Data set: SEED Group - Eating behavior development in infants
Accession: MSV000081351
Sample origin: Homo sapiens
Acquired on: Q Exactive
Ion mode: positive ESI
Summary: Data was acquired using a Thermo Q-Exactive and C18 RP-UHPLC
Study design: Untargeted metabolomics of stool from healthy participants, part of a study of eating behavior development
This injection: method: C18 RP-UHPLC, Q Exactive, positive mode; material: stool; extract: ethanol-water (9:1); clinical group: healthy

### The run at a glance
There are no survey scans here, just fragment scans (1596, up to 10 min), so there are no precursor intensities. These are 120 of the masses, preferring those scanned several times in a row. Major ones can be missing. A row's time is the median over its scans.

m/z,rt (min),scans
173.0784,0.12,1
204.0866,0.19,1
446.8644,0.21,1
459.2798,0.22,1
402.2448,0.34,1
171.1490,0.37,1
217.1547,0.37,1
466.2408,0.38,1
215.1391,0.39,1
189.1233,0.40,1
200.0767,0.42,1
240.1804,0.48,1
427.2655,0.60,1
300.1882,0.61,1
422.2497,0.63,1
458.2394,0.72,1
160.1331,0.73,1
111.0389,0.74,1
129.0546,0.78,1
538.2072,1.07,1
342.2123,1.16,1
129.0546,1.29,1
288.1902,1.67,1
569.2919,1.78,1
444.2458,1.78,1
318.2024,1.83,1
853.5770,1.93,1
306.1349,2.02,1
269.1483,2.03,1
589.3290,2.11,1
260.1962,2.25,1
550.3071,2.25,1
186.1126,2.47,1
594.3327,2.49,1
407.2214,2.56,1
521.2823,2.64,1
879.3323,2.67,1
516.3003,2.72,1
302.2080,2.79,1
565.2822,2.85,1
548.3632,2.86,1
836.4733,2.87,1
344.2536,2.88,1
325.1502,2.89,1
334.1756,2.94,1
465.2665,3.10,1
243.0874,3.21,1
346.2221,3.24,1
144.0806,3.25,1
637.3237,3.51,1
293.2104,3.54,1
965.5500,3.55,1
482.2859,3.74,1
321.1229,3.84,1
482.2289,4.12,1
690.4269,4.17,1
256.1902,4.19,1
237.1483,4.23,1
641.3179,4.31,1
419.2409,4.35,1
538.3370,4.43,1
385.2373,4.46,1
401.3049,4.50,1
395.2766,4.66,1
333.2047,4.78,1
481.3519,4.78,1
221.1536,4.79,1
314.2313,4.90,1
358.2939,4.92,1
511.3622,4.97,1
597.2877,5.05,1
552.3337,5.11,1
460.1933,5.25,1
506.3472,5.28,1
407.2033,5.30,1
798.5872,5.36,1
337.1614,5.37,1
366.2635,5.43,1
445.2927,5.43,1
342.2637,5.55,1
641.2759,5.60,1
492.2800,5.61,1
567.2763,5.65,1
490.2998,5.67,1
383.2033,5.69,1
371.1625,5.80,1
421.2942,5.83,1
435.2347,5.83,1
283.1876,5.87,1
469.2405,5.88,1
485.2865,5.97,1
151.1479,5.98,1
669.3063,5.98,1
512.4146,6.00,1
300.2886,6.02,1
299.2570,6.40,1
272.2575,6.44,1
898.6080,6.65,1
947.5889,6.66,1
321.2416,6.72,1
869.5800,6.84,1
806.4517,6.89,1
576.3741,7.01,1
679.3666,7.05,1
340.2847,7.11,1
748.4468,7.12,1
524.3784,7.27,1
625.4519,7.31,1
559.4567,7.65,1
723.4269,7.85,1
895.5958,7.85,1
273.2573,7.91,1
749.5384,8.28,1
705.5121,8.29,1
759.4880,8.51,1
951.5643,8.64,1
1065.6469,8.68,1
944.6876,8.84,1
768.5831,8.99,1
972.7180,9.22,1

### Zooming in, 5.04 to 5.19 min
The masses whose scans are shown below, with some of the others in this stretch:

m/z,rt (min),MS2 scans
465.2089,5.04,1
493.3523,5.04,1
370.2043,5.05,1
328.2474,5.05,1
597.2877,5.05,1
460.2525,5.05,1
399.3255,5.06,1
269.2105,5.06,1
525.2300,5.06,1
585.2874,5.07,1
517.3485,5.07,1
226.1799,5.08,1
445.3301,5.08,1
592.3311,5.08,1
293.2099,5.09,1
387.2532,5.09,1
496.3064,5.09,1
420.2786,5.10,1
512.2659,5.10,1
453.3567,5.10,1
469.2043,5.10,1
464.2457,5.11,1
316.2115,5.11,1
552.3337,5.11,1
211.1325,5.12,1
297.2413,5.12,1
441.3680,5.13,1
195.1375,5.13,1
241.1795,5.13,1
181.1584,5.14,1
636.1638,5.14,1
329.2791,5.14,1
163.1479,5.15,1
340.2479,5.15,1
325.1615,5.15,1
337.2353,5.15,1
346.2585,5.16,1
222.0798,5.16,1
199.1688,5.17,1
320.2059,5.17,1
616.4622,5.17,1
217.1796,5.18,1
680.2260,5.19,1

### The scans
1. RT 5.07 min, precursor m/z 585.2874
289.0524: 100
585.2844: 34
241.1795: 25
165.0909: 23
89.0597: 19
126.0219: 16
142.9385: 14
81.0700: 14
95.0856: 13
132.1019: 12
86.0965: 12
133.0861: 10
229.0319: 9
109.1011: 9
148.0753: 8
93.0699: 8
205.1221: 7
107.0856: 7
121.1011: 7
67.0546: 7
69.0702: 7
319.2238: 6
Fragments with one fitting formula: 132.1019 C6H14NO2+, 109.1011 C8H13+, 107.0856 C8H11+, 95.0856 C7H11+, 93.0699 C7H9+, 89.0597 C4H9O2+, 86.0965 C5H12N+, 81.0700 C6H9+, 69.0702 C5H9+, 67.0546 C5H7+. Often a marker: 89.0597 (polyethylene glycol unit); isomers are possible.

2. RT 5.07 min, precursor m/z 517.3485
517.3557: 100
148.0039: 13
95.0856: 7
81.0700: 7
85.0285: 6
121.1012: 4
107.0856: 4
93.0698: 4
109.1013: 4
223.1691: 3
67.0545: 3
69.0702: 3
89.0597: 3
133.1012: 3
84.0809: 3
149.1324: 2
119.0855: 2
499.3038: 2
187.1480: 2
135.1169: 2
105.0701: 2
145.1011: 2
Fragments with one fitting formula: 149.1324 C11H17+, 145.1011 C11H13+, 135.1169 C10H15+, 119.0855 C9H11+, 109.1013 C8H13+, 107.0856 C8H11+, 105.0701 C8H9+, 95.0856 C7H11+, 93.0698 C7H9+, 89.0597 C4H9O2+, 85.0285 C4H5O2+, 84.0809 C5H10N+, 81.0700 C6H9+, 69.0702 C5H9+, 67.0545 C5H7+. Often a marker: 89.0597 (polyethylene glycol unit), 84.0809 (lysine or pipecolate immonium); isomers are possible.

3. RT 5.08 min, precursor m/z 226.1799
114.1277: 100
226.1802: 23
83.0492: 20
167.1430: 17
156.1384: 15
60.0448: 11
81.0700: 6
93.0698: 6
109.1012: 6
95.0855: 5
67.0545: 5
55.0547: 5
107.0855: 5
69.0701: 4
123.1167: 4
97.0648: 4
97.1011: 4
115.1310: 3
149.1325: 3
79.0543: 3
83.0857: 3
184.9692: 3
Likely formula C13H23NO2 ([M+H]+, ion C13H24NO2+).
Peak formulas, by exact mass: 226.1802 precursor | 167.1430 C11H19O+ | 156.1384 C9H18NO+ | 123.1167 C9H15+ | 114.1277 C7H16N+ | 109.1012 C8H13+ | 107.0855 C8H11+ | 95.0855 C7H11+ | 93.0698 C7H9+ | 83.0492 C5H7O+ | 81.0700 C6H9+ | 69.0701 C5H9+ | 67.0545 C5H7+ | 60.0448 C2H6NO+ | 55.0547 C4H7+

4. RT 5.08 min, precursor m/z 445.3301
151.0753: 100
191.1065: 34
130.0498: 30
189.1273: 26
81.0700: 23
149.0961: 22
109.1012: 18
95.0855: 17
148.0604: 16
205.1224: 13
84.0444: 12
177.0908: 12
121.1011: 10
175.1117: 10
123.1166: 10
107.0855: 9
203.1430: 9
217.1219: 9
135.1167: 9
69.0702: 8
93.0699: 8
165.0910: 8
Likely formula C28H44O4 ([M+H]+, ion C28H45O4+). Class: Prenol lipids.
Peak formulas, by exact mass: 217.1219 C14H17O2+ | 205.1224 C13H17O2+ | 203.1430 C14H19O+ | 191.1065 C12H15O2+ | 189.1273 C13H17O+ | 177.0908 C11H13O2+ | 175.1117 C12H15O+ | 165.0910 C10H13O2+ | 151.0753 C9H11O2+ | 149.0961 C10H13O+ | 135.1167 C10H15+ | 123.1166 C9H15+ | 109.1012 C8H13+ | 107.0855 C8H11+ | 95.0855 C7H11+ | 93.0699 C7H9+ | 81.0700 C6H9+ | 69.0702 C5H9+

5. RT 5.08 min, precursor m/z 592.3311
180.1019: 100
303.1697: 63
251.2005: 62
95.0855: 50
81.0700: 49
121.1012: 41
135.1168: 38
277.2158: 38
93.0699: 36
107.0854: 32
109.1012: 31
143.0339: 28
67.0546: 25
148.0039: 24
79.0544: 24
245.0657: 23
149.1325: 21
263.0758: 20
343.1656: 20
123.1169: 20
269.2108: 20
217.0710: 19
Tentative composition C28H50NO12+. This spectrum alone may not be enough to confirm it.
Peak formulas, by exact mass: 277.2158 C18H29O2+ | 269.2108 C16H29O3+ | 263.0758 C10H15O8+ | 251.2005 C16H27O2+ | 245.0657 C10H13O7+ | 217.0710 C9H13O6+ | 180.1019 C10H14NO2+ | 149.1325 C11H17+ | 143.0339 C6H7O4+ | 135.1168 C10H15+ | 123.1169 C9H15+ | 109.1012 C8H13+ | 107.0854 C8H11+ | 95.0855 C7H11+ | 93.0699 C7H9+ | 81.0700 C6H9+ | 79.0544 C6H7+ | 67.0546 C5H7+

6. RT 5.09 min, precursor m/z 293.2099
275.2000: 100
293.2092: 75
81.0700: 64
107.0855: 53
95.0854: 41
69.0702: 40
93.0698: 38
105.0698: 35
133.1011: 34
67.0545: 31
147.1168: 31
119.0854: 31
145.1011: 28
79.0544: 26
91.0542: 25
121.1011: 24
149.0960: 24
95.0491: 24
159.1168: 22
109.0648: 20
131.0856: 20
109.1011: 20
Lipid FA 18:2;O3 (C18H32O5, [M+H-2H2O]+), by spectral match. Only the carbons, unsaturation and extra oxygens of the chain are known.
Peak formulas, by exact mass: 293.2092 precursor | 275.2000 C18H27O2+ | 159.1168 C12H15+ | 149.0960 C10H13O+ | 147.1168 C11H15+ | 145.1011 C11H13+ | 131.0856 C10H11+ | 119.0854 C9H11+ | 109.1011 C8H13+ | 109.0648 C7H9O+ | 107.0855 C8H11+ | 105.0698 C8H9+ | 95.0854 C7H11+ | 95.0491 C6H7O+ | 93.0698 C7H9+ | 91.0542 C7H7+ | 81.0700 C6H9+ | 79.0544 C6H7+ | 69.0702 C5H9+ | 67.0545 C5H7+

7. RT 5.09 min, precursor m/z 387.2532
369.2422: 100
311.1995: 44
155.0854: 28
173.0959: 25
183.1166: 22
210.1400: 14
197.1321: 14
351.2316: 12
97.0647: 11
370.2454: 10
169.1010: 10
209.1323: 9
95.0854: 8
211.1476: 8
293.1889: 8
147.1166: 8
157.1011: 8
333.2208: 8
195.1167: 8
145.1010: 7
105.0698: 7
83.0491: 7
The ion is C24H35O4+. Class: Steroids and steroid derivatives.
Peak formulas, by exact mass: 369.2422 C24H33O3+ | 351.2316 C24H31O2+ | 333.2208 C24H29O+ | 311.1995 C21H27O2+ | 293.1889 C21H25O+ | 211.1476 C16H19+ | 210.1400 C16H18+• | 209.1323 C16H17+ | 197.1321 C15H17+ | 195.1167 C15H15+ | 183.1166 C14H15+ | 173.0959 C12H13O+ | 169.1010 C13H13+ | 157.1011 C12H13+ | 155.0854 C12H11+ | 147.1166 C11H15+ | 145.1010 C11H13+ | 105.0698 C8H9+ | 97.0647 C6H9O+ | 95.0854 C7H11+ | 83.0491 C5H7O+
Candidates, with the chance of each: 12alpha-hydroxy-3-oxochola-4,6-dien-24-oate, CC(CCC(=O)O)C1CCC2C3C=CC4=CC(=O)CCC4(C)C3CC(O)C12C as [M+H]+ 0.30 | 7alpha,12alpha-dihydroxy-3-oxochol-4-en-24-oate, CC(CCC(=O)O)C1CCC2C3C(O)CC4=CC(=O)CCC4(C)C3CC(O)C12C as [M+H-H2O]+ 0.05 | something else 0.65

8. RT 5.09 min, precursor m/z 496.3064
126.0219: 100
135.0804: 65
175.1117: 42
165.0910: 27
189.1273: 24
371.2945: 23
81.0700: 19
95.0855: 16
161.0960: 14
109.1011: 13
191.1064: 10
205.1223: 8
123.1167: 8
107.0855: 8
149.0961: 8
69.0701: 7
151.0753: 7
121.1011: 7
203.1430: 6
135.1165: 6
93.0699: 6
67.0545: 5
Formula only (level 4): ion C27H46NO5S+; adduct uncertain.
Peak formulas, by exact mass: 371.2945 C25H39O2+ | 205.1223 C13H17O2+ | 203.1430 C14H19O+ | 191.1064 C12H15O2+ | 189.1273 C13H17O+ | 175.1117 C12H15O+ | 165.0910 C10H13O2+ | 161.0960 C11H13O+ | 151.0753 C9H11O2+ | 149.0961 C10H13O+ | 135.1165 C10H15+ | 135.0804 C9H11O+ | 126.0219 C2H8NO3S+ | 123.1167 C9H15+ | 109.1011 C8H13+ | 107.0855 C8H11+ | 95.0855 C7H11+ | 93.0699 C7H9+ | 81.0700 C6H9+ | 69.0701 C5H9+ | 67.0545 C5H7+

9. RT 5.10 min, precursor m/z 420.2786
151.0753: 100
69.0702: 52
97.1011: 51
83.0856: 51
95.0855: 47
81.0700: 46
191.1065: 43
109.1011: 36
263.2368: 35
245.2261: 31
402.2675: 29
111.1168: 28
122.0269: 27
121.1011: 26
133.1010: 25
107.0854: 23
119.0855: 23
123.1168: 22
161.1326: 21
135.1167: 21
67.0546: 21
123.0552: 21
Likely formula C21H41NO5S ([M+H]+, ion C21H42NO5S+).
Peak formulas, by exact mass: 402.2675 C21H40NO4S+ | 263.2368 C18H31O+ | 245.2261 C18H29+ | 191.1065 C12H15O2+ | 161.1326 C12H17+ | 151.0753 C9H11O2+ | 135.1167 C10H15+ | 123.1168 C9H15+ | 122.0269 C3H8NO2S+ | 119.0855 C9H11+ | 111.1168 C8H15+ | 109.1011 C8H13+ | 107.0854 C8H11+ | 97.1011 C7H13+ | 95.0855 C7H11+ | 83.0856 C6H11+ | 81.0700 C6H9+ | 69.0702 C5H9+ | 67.0546 C5H7+

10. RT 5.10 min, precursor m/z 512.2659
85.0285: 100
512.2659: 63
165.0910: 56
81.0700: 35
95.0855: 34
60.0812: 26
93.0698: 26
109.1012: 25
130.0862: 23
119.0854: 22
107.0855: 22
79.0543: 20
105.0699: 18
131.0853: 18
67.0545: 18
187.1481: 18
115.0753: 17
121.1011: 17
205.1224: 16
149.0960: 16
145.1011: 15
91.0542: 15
Ranked ion formulas (unconfirmed): C26H42NO7S+ 0.42; C29H38NO7+ 0.12. Fragments with one fitting formula: 145.1011 C11H13+, 131.0853 C10H11+, 130.0862 C6H12NO2+, 119.0854 C9H11+, 115.0753 C6H11O2+, 109.1012 C8H13+, 107.0855 C8H11+, 105.0699 C8H9+, 95.0855 C7H11+, 93.0698 C7H9+, 91.0542 C7H7+, 85.0285 C4H5O2+, 81.0700 C6H9+, 79.0543 C6H7+, 67.0545 C5H7+, 60.0812 C3H10N+. Often a marker: 91.0542 (benzyl or tropylium), 85.0285 (the acylcarnitine marker); isomers are possible.

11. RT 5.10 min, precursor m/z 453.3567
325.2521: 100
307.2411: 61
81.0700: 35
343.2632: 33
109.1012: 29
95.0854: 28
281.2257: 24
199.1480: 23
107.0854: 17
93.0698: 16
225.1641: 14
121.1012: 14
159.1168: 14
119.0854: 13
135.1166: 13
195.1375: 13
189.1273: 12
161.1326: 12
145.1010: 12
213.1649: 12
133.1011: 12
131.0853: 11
The ion is C27H49O5+.
Peak formulas, by exact mass: 225.1641 C17H21+ | 199.1480 C15H19+ | 195.1375 C12H19O2+ | 189.1273 C13H17O+ | 161.1326 C12H17+ | 159.1168 C12H15+ | 145.1010 C11H13+ | 135.1166 C10H15+ | 131.0853 C10H11+ | 119.0854 C9H11+ | 109.1012 C8H13+ | 107.0854 C8H11+ | 95.0854 C7H11+ | 93.0698 C7H9+ | 81.0700 C6H9+

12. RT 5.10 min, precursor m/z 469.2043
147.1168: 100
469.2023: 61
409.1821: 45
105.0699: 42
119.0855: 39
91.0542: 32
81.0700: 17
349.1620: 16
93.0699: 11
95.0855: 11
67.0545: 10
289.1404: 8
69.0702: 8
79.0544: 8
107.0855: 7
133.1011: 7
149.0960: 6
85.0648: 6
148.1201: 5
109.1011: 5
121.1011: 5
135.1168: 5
Likely formula C21H34O10 ([M+Na]+, ion C21H34NaO10+).
Peak formulas, by exact mass: 469.2023 precursor | 409.1821 C19H30NaO8+ | 349.1620 C17H26NaO6+ | 289.1404 C15H22NaO4+ | 149.0960 C10H13O+ | 147.1168 C11H15+ | 135.1168 C10H15+ | 119.0855 C9H11+ | 109.1011 C8H13+ | 107.0855 C8H11+ | 105.0699 C8H9+ | 95.0855 C7H11+ | 93.0699 C7H9+ | 91.0542 C7H7+ | 85.0648 C5H9O+ | 81.0700 C6H9+ | 79.0544 C6H7+ | 69.0702 C5H9+ | 67.0545 C5H7+

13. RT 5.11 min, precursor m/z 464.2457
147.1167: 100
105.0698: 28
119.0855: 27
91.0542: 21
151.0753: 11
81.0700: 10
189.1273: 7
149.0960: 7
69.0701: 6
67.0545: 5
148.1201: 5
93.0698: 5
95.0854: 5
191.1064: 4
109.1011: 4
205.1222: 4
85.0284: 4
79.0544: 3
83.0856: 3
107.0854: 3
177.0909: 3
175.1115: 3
Likely formula C21H34O10 ([M+NH4]+, ion C21H38NO10+). Class: Carboxylic acids and derivatives.
Peak formulas, by exact mass: 191.1064 C12H15O2+ | 189.1273 C13H17O+ | 151.0753 C9H11O2+ | 149.0960 C10H13O+ | 147.1167 C11H15+ | 119.0855 C9H11+ | 109.1011 C8H13+ | 105.0698 C8H9+ | 95.0854 C7H11+ | 93.0698 C7H9+ | 91.0542 C7H7+ | 81.0700 C6H9+ | 69.0701 C5H9+ | 67.0545 C5H7+

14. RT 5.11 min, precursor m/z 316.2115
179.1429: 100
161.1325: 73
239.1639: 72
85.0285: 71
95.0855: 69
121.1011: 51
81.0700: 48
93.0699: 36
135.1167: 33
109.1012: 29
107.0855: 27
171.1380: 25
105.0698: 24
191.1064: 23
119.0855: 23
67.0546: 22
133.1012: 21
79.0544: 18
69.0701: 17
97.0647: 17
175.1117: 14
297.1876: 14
Level 3: CAR 9:1;O | C16H29NO5 | [M+H]+.
Peak formulas, by exact mass: 239.1639 C14H23O3+ | 179.1429 C12H19O+ | 171.1380 C10H19O2+ | 161.1325 C12H17+ | 135.1167 C10H15+ | 119.0855 C9H11+ | 109.1012 C8H13+ | 107.0855 C8H11+ | 105.0698 C8H9+ | 97.0647 C6H9O+ | 95.0855 C7H11+ | 93.0699 C7H9+ | 85.0285 C4H5O2+ | 81.0700 C6H9+ | 79.0544 C6H7+ | 69.0701 C5H9+ | 67.0546 C5H7+

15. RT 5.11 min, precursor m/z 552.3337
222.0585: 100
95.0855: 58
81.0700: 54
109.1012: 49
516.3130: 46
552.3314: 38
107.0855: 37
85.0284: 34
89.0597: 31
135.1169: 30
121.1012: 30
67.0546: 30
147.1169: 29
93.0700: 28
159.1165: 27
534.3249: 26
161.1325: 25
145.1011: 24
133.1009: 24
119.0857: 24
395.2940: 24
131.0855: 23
The ion is C30H50NO6S+.
Peak formulas, by exact mass: 552.3314 precursor | 534.3249 C30H48NO5S+ | 516.3130 C30H46NO4S+ | 395.2940 C27H39O2+ | 222.0585 C11H12NO2S+ | 161.1325 C12H17+ | 159.1165 C12H15+ | 147.1169 C11H15+ | 145.1011 C11H13+ | 135.1169 C10H15+ | 131.0855 C10H11+ | 119.0857 C9H11+ | 109.1012 C8H13+ | 107.0855 C8H11+ | 95.0855 C7H11+ | 93.0700 C7H9+ | 85.0284 C4H5O2+ | 81.0700 C6H9+ | 67.0546 C5H7+

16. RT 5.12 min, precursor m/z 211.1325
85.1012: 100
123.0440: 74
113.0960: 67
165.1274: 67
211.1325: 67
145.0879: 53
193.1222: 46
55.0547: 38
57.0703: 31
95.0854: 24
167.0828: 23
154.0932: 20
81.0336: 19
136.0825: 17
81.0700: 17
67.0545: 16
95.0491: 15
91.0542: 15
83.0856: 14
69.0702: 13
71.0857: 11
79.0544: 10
Likely formula C12H18O3 ([M+H]+, ion C12H19O3+).
Peak formulas, by exact mass: 211.1325 precursor | 193.1222 C12H17O2+ | 165.1274 C11H17O+ | 123.0440 C7H7O2+ | 113.0960 C7H13O+ | 95.0854 C7H11+ | 95.0491 C6H7O+ | 91.0542 C7H7+ | 85.1012 C6H13+ | 83.0856 C6H11+ | 81.0700 C6H9+ | 81.0336 C5H5O+ | 79.0544 C6H7+ | 71.0857 C5H11+ | 69.0702 C5H9+ | 67.0545 C5H7+ | 57.0703 C4H9+ | 55.0547 C4H7+

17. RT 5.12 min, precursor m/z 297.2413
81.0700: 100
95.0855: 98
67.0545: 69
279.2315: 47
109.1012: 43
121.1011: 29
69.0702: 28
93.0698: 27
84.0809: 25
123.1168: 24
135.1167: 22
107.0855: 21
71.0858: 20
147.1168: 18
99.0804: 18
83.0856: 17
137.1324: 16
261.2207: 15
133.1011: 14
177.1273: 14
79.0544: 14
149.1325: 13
FA 18:2;O, C18H32O3, [M+H]+ (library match).
Peak formulas, by exact mass: 279.2315 C18H31O2+ | 261.2207 C18H29O+ | 149.1325 C11H17+ | 147.1168 C11H15+ | 137.1324 C10H17+ | 135.1167 C10H15+ | 123.1168 C9H15+ | 109.1012 C8H13+ | 107.0855 C8H11+ | 99.0804 C6H11O+ | 95.0855 C7H11+ | 93.0698 C7H9+ | 83.0856 C6H11+ | 81.0700 C6H9+ | 79.0544 C6H7+ | 71.0858 C5H11+ | 69.0702 C5H9+ | 67.0545 C5H7+

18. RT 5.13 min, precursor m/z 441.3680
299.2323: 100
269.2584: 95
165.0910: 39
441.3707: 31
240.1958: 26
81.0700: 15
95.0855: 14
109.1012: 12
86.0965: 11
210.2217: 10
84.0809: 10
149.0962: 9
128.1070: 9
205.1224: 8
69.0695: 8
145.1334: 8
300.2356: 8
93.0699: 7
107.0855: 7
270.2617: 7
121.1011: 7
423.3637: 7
Tentative composition C25H49N2O4+.
Peak formulas, by exact mass: 441.3707 precursor | 299.2323 C16H31N2O3+ | 269.2584 C16H33N2O+ | 240.1958 C14H26NO2+ | 210.2217 C14H28N+ | 205.1224 C13H17O2+ | 165.0910 C10H13O2+ | 149.0962 C10H13O+ | 145.1334 C7H17N2O+ | 128.1070 C7H14NO+ | 109.1012 C8H13+ | 107.0855 C8H11+ | 95.0855 C7H11+ | 93.0699 C7H9+ | 86.0965 C5H12N+ | 84.0809 C5H10N+ | 81.0700 C6H9+ | 69.0695 C5H9+

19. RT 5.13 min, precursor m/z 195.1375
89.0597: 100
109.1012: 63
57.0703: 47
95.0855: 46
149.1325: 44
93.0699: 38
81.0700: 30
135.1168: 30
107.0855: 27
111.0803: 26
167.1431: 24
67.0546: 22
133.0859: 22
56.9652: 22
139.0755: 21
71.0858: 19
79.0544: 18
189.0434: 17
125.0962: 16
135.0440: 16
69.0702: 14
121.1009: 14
Precursor loses CO to 167.1431, CH2O2 to 149.1325, C4H8 to 139.0755, C2H4O2 to 135.1168. Fragments with one fitting formula: 167.1431 C11H19O+, 149.1325 C11H17+, 135.1168 C10H15+, 125.0962 C8H13O+, 109.1012 C8H13+, 107.0855 C8H11+, 95.0855 C7H11+, 93.0699 C7H9+, 89.0597 C4H9O2+, 81.0700 C6H9+, 79.0544 C6H7+, 71.0858 C5H11+, 69.0702 C5H9+, 67.0546 C5H7+, 57.0703 C4H9+. Often a marker: 89.0597 (polyethylene glycol unit); isomers are possible.

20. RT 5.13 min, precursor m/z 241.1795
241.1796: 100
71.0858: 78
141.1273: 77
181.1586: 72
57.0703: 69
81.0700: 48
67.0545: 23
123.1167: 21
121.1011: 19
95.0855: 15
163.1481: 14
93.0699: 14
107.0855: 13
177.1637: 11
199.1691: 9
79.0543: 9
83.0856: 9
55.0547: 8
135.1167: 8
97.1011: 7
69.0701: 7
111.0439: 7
The ion is C14H25O3+.
Peak formulas, by exact mass: 241.1796 precursor | 199.1691 C12H23O2+ | 181.1586 C12H21O+ | 177.1637 C13H21+ | 163.1481 C12H19+ | 141.1273 C9H17O+ | 135.1167 C10H15+ | 123.1167 C9H15+ | 111.0439 C6H7O2+ | 107.0855 C8H11+ | 97.1011 C7H13+ | 95.0855 C7H11+ | 93.0699 C7H9+ | 83.0856 C6H11+ | 81.0700 C6H9+ | 79.0543 C6H7+ | 71.0858 C5H11+ | 69.0701 C5H9+ | 67.0545 C5H7+ | 57.0703 C4H9+ | 55.0547 C4H7+

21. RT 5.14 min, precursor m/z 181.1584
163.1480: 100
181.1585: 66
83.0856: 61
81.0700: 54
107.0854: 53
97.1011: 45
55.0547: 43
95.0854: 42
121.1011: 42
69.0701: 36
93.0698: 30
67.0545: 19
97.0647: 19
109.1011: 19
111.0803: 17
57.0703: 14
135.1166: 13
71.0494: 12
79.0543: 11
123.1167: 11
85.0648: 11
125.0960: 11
The ion is C12H21O+.
Peak formulas, by exact mass: 181.1585 precursor | 163.1480 C12H19+ | 135.1166 C10H15+ | 125.0960 C8H13O+ | 123.1167 C9H15+ | 111.0803 C7H11O+ | 109.1011 C8H13+ | 107.0854 C8H11+ | 97.1011 C7H13+ | 97.0647 C6H9O+ | 95.0854 C7H11+ | 93.0698 C7H9+ | 85.0648 C5H9O+ | 83.0856 C6H11+ | 81.0700 C6H9+ | 79.0543 C6H7+ | 71.0494 C4H7O+ | 69.0701 C5H9+ | 67.0545 C5H7+ | 57.0703 C4H9+ | 55.0547 C4H7+

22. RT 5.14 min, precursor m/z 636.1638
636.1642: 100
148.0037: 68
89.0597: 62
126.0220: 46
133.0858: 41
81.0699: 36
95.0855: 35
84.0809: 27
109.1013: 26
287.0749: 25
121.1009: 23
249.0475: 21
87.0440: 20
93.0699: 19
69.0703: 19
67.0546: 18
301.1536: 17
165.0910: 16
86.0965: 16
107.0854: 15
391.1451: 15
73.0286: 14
Fragments with one fitting formula: 109.1013 C8H13+, 107.0854 C8H11+, 95.0855 C7H11+, 93.0699 C7H9+, 89.0597 C4H9O2+, 87.0440 C4H7O2+, 86.0965 C5H12N+, 84.0809 C5H10N+, 81.0699 C6H9+, 73.0286 C3H5O2+, 69.0703 C5H9+, 67.0546 C5H7+. Often a marker: 89.0597 (polyethylene glycol unit), 86.0965 (leucine or isoleucine immonium), 84.0809 (lysine or pipecolate immonium); isomers are possible.

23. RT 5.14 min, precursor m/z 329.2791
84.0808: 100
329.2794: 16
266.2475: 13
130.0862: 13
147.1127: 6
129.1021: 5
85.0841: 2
Lauroyl Lysine, C18H36N2O3, [M+H]+, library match (level 2). SMILES CCCCCCCCCCCC(=O)NCCCCC(N)C(=O)O Ambiguous: Lys-C12:0 fits too. Class: Organic acids and derivatives / Carboxylic acids and derivatives.
Peak formulas, by exact mass: 329.2794 precursor | 266.2475 C17H32NO+ | 147.1127 C6H15N2O2+ | 130.0862 C6H12NO2+ | 129.1021 C6H13N2O+ | 84.0808 C5H10N+

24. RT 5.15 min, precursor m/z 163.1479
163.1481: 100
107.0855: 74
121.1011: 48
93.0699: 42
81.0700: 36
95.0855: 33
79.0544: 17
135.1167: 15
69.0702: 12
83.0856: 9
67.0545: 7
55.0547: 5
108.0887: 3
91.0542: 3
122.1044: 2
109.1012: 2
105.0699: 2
The ion is C12H19+.
Peak formulas, by exact mass: 163.1481 precursor | 135.1167 C10H15+ | 107.0855 C8H11+ | 95.0855 C7H11+ | 93.0699 C7H9+ | 83.0856 C6H11+ | 81.0700 C6H9+ | 79.0544 C6H7+ | 69.0702 C5H9+ | 67.0545 C5H7+ | 55.0547 C4H7+

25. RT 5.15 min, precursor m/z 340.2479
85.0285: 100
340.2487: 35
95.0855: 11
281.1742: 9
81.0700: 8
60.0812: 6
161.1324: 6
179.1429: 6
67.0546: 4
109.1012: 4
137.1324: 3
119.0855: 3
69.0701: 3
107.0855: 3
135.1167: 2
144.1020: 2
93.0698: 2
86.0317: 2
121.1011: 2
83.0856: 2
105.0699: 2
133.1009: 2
Fragments are those of a acylcarnitine. Mass fits CAR 12:2, C19H33NO4, as [M+H]+. The chain is known only by its carbons and double bonds.
Peak formulas, by exact mass: 340.2487 precursor | 281.1742 C16H25O4+ | 179.1429 C12H19O+ | 161.1324 C12H17+ | 95.0855 C7H11+ | 85.0285 C4H5O2+ | 81.0700 C6H9+ | 67.0546 C5H7+ | 60.0812 C3H10N+

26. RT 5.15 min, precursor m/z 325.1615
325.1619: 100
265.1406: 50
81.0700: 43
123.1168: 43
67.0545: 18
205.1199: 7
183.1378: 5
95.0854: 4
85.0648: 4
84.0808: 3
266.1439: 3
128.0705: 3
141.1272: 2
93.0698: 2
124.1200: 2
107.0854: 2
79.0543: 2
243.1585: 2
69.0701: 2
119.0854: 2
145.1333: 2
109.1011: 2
Likely formula C15H26O6 ([M+Na]+, ion C15H26NaO6+). Class: Carboxylic acids and derivatives.
Peak formulas, by exact mass: 325.1619 precursor | 265.1406 C13H22NaO4+ | 205.1199 C11H18NaO2+ | 183.1378 C11H19O2+ | 141.1272 C9H17O+ | 123.1168 C9H15+ | 107.0854 C8H11+ | 95.0854 C7H11+ | 93.0698 C7H9+ | 85.0648 C5H9O+ | 81.0700 C6H9+ | 79.0543 C6H7+ | 67.0545 C5H7+
Candidates for C15H26O6 [M+Na]+, with the chance of each: (3,6-diacetyloxy-2,4-dimethylheptyl) acetate, CC(=O)OCC(C)C(OC(C)=O)C(C)CC(C)OC(C)=O 0.05 | [(3R,4S,6R)-4,6-diacetyloxy-7-methyloctan-3-yl] acetate, CCC(OC(C)=O)C(CC(OC(C)=O)C(C)C)OC(C)=O 0.04 | CCCCCC(OC(C)=O)C(CCOC(C)=O)OC(C)=O (in silico) 0.03 | something else 0.88

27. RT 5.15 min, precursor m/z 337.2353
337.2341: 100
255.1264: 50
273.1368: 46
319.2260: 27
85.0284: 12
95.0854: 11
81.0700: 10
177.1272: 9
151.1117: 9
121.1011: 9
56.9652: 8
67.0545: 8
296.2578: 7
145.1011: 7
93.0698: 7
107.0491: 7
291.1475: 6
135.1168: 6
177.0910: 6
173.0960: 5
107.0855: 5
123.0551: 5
Precursor loses H2O to 319.2260. Fragments with one fitting formula: 151.1117 C10H15O+, 145.1011 C11H13+, 135.1168 C10H15+, 107.0855 C8H11+, 107.0491 C7H7O+, 95.0854 C7H11+, 93.0698 C7H9+, 85.0284 C4H5O2+, 81.0700 C6H9+, 67.0545 C5H7+.

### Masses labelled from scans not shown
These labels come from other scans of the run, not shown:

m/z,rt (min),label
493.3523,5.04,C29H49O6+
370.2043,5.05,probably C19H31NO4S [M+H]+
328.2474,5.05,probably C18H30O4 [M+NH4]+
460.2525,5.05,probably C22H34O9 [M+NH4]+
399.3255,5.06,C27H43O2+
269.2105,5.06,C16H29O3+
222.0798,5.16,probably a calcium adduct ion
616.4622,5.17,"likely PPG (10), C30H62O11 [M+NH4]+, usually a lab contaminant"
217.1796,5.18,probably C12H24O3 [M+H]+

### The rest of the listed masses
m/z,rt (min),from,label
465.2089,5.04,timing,probably [M+Na]+ of the molecule that gives 460.2525 (C22H34O9)
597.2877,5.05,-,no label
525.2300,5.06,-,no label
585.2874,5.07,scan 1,no label
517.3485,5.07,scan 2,no label
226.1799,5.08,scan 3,probably C13H23NO2 [M+H]+
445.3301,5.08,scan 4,probably C28H44O4 [M+H]+
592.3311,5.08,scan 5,tentatively C28H50NO12+
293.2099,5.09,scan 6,"putatively FA 18:2;O3, C18H32O5 [M+H-2H2O]+"
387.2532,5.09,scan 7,C24H35O4+
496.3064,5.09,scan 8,C27H46NO5S+
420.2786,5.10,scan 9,probably C21H41NO5S [M+H]+
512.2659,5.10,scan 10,no label
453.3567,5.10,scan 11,C27H49O5+
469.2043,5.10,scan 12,probably C21H34O10 [M+Na]+
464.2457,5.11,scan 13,probably C21H34O10 [M+NH4]+
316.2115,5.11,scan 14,"CAR 9:1;O, C16H29NO5 [M+H]+"
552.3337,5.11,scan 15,C30H50NO6S+
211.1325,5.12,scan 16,probably C12H18O3 [M+H]+
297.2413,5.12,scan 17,"putatively FA 18:2;O, C18H32O3 [M+H]+"
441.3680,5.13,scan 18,tentatively C25H49N2O4+
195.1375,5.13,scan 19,no label
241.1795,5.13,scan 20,C14H25O3+
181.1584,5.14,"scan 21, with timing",probably [M+H-2H2O]+ of the molecule that gives 217.1796 (C12H24O3)
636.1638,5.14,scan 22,no label
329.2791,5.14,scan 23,"putatively Lauroyl Lysine or an isomer, C18H36N2O3 [M+H]+"
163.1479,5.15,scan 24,C12H19+
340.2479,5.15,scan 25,"CAR 12:2, C19H33NO4 [M+H]+"
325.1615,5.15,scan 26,probably C15H26O6 [M+Na]+
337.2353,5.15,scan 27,no label
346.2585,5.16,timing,probably [M+NH4]+ of the molecule that gives 293.2099 (putatively FA 18:2;O3)
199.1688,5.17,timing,probably [M+H-H2O]+ of the molecule that gives 217.1796 (C12H24O3)
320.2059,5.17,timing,probably [M+NH4]+ of the molecule that gives 325.1615 (C15H26O6)
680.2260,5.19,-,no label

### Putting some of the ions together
- At 5.05 min, 2 masses probably come from one molecule, C22H34O9: 460.2525 [M+NH4]+ and 465.2089 [M+Na]+.
- At 5.09 min, 2 masses probably come from one molecule, putatively FA 18:2;O3 (C18H32O5): 293.2099 [M+H-2H2O]+ and 346.2585 [M+NH4]+.
- At 5.15 min, 2 masses probably come from one molecule, C15H26O6: 325.1615 [M+Na]+ and 320.2059 [M+NH4]+.
- At 5.18 min, 3 masses probably come from one molecule, C12H24O3: 217.1796 [M+H]+, 199.1688 [M+H-H2O]+ and 181.1584 [M+H-2H2O]+.